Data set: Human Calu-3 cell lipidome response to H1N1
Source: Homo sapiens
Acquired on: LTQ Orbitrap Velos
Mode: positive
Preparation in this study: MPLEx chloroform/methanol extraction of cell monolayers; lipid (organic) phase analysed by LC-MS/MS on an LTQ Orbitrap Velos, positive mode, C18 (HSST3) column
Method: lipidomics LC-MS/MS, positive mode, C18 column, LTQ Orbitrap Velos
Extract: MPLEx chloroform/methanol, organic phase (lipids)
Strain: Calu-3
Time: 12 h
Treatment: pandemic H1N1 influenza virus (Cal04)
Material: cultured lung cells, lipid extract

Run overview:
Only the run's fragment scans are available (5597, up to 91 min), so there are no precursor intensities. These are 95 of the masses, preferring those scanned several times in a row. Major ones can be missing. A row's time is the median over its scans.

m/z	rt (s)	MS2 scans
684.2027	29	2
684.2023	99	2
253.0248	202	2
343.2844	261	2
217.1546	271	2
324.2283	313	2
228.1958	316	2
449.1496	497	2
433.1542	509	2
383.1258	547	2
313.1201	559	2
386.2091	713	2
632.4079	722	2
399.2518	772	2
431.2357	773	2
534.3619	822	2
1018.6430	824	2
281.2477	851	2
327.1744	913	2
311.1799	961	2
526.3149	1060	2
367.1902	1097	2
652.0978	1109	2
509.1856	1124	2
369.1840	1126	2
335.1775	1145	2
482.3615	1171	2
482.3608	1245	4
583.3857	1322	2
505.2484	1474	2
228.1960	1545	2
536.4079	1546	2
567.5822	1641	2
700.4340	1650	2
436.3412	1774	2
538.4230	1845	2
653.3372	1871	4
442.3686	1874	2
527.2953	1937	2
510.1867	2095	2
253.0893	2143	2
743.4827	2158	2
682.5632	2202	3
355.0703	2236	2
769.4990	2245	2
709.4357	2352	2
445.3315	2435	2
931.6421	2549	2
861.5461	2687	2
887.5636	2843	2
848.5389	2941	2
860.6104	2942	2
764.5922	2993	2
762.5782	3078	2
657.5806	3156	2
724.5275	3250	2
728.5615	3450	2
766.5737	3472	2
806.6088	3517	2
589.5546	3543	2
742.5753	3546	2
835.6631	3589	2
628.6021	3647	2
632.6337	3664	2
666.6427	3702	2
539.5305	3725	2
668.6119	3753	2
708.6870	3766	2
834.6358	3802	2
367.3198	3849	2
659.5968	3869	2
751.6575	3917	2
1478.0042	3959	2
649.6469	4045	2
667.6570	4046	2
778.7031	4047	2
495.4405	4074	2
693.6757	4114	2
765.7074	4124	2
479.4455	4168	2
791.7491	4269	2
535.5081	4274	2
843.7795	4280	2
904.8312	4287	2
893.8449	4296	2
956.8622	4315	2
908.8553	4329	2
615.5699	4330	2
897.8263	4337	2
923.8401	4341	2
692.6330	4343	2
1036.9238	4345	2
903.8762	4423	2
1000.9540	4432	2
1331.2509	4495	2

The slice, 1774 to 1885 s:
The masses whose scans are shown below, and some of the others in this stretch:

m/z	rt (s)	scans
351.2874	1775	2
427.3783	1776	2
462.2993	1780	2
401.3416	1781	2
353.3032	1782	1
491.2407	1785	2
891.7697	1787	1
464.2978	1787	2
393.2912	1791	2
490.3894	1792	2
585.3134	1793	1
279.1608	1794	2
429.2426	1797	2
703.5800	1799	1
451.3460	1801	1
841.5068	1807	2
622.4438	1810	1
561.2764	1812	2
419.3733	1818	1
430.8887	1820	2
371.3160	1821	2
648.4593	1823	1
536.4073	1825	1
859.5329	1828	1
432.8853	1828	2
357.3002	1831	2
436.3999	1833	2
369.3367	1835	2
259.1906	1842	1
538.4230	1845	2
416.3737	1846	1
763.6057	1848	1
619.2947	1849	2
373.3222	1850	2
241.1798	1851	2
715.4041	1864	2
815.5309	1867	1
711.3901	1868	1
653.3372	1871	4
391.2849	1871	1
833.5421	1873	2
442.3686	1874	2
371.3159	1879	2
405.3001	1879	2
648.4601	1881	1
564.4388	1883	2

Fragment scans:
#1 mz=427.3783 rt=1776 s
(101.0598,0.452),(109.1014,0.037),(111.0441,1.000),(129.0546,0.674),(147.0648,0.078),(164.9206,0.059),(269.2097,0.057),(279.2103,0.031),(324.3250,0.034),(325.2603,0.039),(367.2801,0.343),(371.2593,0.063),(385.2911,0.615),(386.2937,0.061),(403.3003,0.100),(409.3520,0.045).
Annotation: Likely formula C26H50O4 ([M+H]+, ion C26H51O4+).
Chance of each structure for C26H50O4 [M+H]+: bis(8-methylnonyl) hexanedioate, CC(C)CCCCCCCOC(=O)CCCCC(=O)OCCCCCCCC(C)C 0.21; didecyl hexanedioate, CCCCCCCCCCOC(=O)CCCCC(=O)OCCCCCCCCCC 0.08; bis(5-methyl-2-propan-2-ylhexyl) hexanedioate, CC(C)CCC(COC(=O)CCCCC(=O)OCC(CCC(C)C)C(C)C)C(C)C 0.03; none of these 0.68
Peaks: 269.2097 = C16H29O3+; 147.0648 = C6H11O4+; 129.0546 = C6H9O3+; 111.0441 = C6H7O2+; 101.0598 = C5H9O2+

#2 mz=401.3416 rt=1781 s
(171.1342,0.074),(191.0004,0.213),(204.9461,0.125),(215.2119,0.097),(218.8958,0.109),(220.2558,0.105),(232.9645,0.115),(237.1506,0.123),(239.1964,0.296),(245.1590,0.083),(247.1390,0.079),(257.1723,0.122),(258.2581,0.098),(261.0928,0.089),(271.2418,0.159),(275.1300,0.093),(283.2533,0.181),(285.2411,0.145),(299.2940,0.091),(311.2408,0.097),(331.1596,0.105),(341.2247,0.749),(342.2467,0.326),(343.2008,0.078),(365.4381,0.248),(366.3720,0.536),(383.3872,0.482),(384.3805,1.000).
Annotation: Tentative composition C27H45O2+. Some main peaks are unassigned, so the spectrum may be mixed.

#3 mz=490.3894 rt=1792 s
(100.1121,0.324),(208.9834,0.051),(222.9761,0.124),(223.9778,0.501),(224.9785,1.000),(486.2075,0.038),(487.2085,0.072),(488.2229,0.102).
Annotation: Tentative composition C30H52NO4+. A better scan would help confirm this. Some main peaks are unassigned, so the spectrum may be mixed.

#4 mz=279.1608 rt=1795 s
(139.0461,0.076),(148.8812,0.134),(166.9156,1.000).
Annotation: Tentative composition C16H23O4+. A better scan would help confirm this. Some main peaks are unassigned, so the spectrum may be mixed.

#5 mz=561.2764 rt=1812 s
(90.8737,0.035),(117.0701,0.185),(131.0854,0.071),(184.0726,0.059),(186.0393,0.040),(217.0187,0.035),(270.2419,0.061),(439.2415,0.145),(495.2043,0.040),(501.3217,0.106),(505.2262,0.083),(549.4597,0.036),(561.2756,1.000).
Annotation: Fragments with one fitting formula: 131.0854 C10H11+, 117.0701 C9H9+. Formula: undetermined. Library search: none.

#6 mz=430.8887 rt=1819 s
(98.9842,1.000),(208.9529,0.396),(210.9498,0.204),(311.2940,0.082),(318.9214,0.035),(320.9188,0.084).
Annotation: Likely inorganic or metal-containing ion.

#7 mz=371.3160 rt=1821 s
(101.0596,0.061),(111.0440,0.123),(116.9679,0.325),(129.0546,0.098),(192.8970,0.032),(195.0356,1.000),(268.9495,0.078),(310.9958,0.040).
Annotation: Ion formula C22H43O4+; adduct and structure open. Some main peaks are unassigned, so the spectrum may be mixed.

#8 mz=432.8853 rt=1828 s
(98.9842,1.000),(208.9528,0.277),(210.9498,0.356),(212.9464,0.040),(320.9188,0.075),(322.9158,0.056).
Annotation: Likely inorganic or metal-containing ion.

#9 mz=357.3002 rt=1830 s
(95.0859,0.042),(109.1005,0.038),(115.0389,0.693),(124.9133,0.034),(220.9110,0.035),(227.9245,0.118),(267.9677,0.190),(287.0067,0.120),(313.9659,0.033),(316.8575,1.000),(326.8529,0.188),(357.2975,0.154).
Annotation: Tentative composition C21H41O4+.

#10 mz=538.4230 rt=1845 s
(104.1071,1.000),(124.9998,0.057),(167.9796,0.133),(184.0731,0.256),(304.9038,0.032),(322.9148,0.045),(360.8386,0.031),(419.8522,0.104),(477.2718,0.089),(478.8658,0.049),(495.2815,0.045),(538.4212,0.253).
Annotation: Likely formula C28H60NO6P ([M+H]+, ion C28H61NO6P+).
Peaks: 538.4212 = precursor; 184.0731 = C5H15NO4P+; 124.9998 = C2H6O4P+; 104.1071 = C5H14NO+

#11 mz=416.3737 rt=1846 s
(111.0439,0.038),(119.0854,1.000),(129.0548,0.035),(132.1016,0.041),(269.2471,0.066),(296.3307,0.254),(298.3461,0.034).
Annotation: Tentative composition C24H50NO4+. A better scan would help confirm this.
Peaks: 296.3307 = C20H42N+; 269.2471 = C17H33O2+; 132.1016 = C6H14NO2+; 119.0854 = C9H11+

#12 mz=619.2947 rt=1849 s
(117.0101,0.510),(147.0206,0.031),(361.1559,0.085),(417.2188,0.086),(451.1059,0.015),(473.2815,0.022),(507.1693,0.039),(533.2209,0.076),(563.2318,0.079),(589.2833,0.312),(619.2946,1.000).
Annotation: Mass differences fit CH2O to 589.2833, C4H8 to 563.2318. Formula: undetermined. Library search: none.

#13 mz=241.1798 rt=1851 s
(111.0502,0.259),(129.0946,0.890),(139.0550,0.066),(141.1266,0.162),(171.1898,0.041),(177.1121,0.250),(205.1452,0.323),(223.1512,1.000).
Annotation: Tentative composition C14H25O3+. A better scan would help confirm this. Some main peaks are unassigned, so the spectrum may be mixed.

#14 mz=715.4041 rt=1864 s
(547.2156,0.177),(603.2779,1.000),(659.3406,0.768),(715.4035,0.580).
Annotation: Mass differences fit C4H8 to 659.3406. Formula candidates: C40H59O11+, score 0.45. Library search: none.

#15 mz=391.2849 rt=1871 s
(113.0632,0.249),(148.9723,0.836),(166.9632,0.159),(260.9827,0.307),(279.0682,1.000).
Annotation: Tentative composition C24H39O4+. Some main peaks are unassigned, so the spectrum may be mixed.

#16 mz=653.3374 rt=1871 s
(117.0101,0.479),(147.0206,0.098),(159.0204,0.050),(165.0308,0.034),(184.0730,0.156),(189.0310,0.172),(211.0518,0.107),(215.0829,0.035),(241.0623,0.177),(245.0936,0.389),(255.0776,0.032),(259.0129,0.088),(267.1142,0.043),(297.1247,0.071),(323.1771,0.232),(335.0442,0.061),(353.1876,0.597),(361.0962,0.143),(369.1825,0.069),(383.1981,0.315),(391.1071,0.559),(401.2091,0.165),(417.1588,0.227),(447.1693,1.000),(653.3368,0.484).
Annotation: Tentative composition C34H55O8P2+.
Peaks: 653.3368 = precursor; 447.1693 = C20H33O7P2+; 417.1588 = C19H31O6P2+; 391.1071 = C16H25O7P2+; 383.1981 = C20H32O5P+; 369.1825 = C19H30O5P+; 361.0962 = C15H23O6P2+; 353.1876 = C19H30O4P+; 335.0442 = C12H17O7P2+; 323.1771 = C18H28O3P+; 297.1247 = C15H22O4P+; 267.1142 = C14H20O3P+; 259.0129 = C6H13O7P2+; 245.0936 = C11H18O4P+; 241.0623 = C11H14O4P+; 211.0518 = C10H12O3P+; 189.0310 = C7H10O4P+; 159.0204 = C6H8O3P+; 147.0206 = C5H8O3P+

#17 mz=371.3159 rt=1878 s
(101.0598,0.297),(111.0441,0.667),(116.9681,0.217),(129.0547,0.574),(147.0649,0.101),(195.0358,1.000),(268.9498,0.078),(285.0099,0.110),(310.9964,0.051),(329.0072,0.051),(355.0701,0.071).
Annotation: Ion formula C22H43O4+; adduct and structure open. Class: Fatty Acyls.
Peaks: 147.0649 = C6H11O4+; 129.0547 = C6H9O3+; 111.0441 = C6H7O2+; 101.0598 = C5H9O2+

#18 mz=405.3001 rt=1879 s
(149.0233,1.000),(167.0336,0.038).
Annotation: Tentative composition C25H41O4+.
Chance of each structure for C25H40O4 [M+H]+: 2-(2,14-dimethylpentadecan-4-yloxycarbonyl)benzoic acid, CC(C)CCCCCCCCCC(CC(C)C)OC(=O)c1ccccc1C(=O)O 0.11; 2-(5-ethyl-13-methyltetradecan-7-yl)oxycarbonylbenzoic acid, CCCCC(CC)CC(CCCCCC(C)C)OC(=O)c1ccccc1C(=O)O 0.07; 2-(3,14-dimethylpentadecan-4-yloxycarbonyl)benzoic acid, CCC(C)C(CCCCCCCCCC(C)C)OC(=O)c1ccccc1C(=O)O 0.06; 2-(2-methylhexadecan-8-yloxycarbonyl)benzoic acid, CCCCCCCCC(CCCCCC(C)C)OC(=O)c1ccccc1C(=O)O 0.06; 2-(2-methylhexadecan-4-yloxycarbonyl)benzoic acid, CCCCCCCCCCCCC(CC(C)C)OC(=O)c1ccccc1C(=O)O 0.06; none of these 0.64
Peaks: 149.0233 = C8H5O3+

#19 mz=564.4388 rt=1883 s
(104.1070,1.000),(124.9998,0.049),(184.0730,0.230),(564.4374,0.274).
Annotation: Likely formula C30H62NO6P ([M+H]+, ion C30H63NO6P+).
Peaks: 564.4374 = precursor; 184.0730 = C5H15NO4P+; 124.9998 = C2H6O4P+; 104.1070 = C5H14NO+

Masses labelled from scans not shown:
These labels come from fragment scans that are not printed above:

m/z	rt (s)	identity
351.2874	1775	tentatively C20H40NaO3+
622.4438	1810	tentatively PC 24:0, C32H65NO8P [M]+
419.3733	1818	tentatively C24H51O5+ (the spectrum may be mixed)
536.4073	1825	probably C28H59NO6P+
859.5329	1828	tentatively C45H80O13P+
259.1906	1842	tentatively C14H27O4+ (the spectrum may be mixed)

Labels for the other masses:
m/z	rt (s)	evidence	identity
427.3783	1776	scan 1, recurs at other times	probably C26H50O4 [M+H]+ (perhaps background, or a peak's tail)
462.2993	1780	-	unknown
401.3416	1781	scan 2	tentatively C27H45O2+ (the spectrum may be mixed)
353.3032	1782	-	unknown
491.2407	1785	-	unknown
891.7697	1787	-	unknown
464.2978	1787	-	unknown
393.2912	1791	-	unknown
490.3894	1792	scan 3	tentatively C30H52NO4+ (the spectrum may be mixed)
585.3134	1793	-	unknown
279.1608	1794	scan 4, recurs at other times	tentatively C16H23O4+ (the spectrum may be mixed) (perhaps background, or a peak's tail)
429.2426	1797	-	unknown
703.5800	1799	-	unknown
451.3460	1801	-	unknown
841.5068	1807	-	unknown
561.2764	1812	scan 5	unknown
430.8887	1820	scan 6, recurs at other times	probably an inorganic or metal-containing ion (perhaps background, or a peak's tail)
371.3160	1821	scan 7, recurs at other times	probably C22H43O4+ (the spectrum may be mixed) (perhaps background, or a peak's tail)
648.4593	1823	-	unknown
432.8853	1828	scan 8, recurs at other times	probably an inorganic or metal-containing ion (perhaps background, or a peak's tail)
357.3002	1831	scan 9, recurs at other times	tentatively C21H41O4+ (perhaps background, or a peak's tail)
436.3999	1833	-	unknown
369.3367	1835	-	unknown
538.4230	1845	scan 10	probably C28H60NO6P [M+H]+
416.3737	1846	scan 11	tentatively C24H50NO4+
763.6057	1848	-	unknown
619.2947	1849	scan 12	unknown
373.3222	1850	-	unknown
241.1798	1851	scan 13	tentatively C14H25O3+ (the spectrum may be mixed)
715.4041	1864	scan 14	unknown
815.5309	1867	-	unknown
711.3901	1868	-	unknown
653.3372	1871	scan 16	tentatively C34H55O8P2+
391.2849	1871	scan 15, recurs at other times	tentatively C24H39O4+ (the spectrum may be mixed) (perhaps background, or a peak's tail)
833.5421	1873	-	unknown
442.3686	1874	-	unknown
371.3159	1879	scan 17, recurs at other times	C22H43O4+ (perhaps background, or a peak's tail)
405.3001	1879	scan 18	tentatively C25H41O4+
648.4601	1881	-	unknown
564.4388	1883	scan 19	probably C30H62NO6P [M+H]+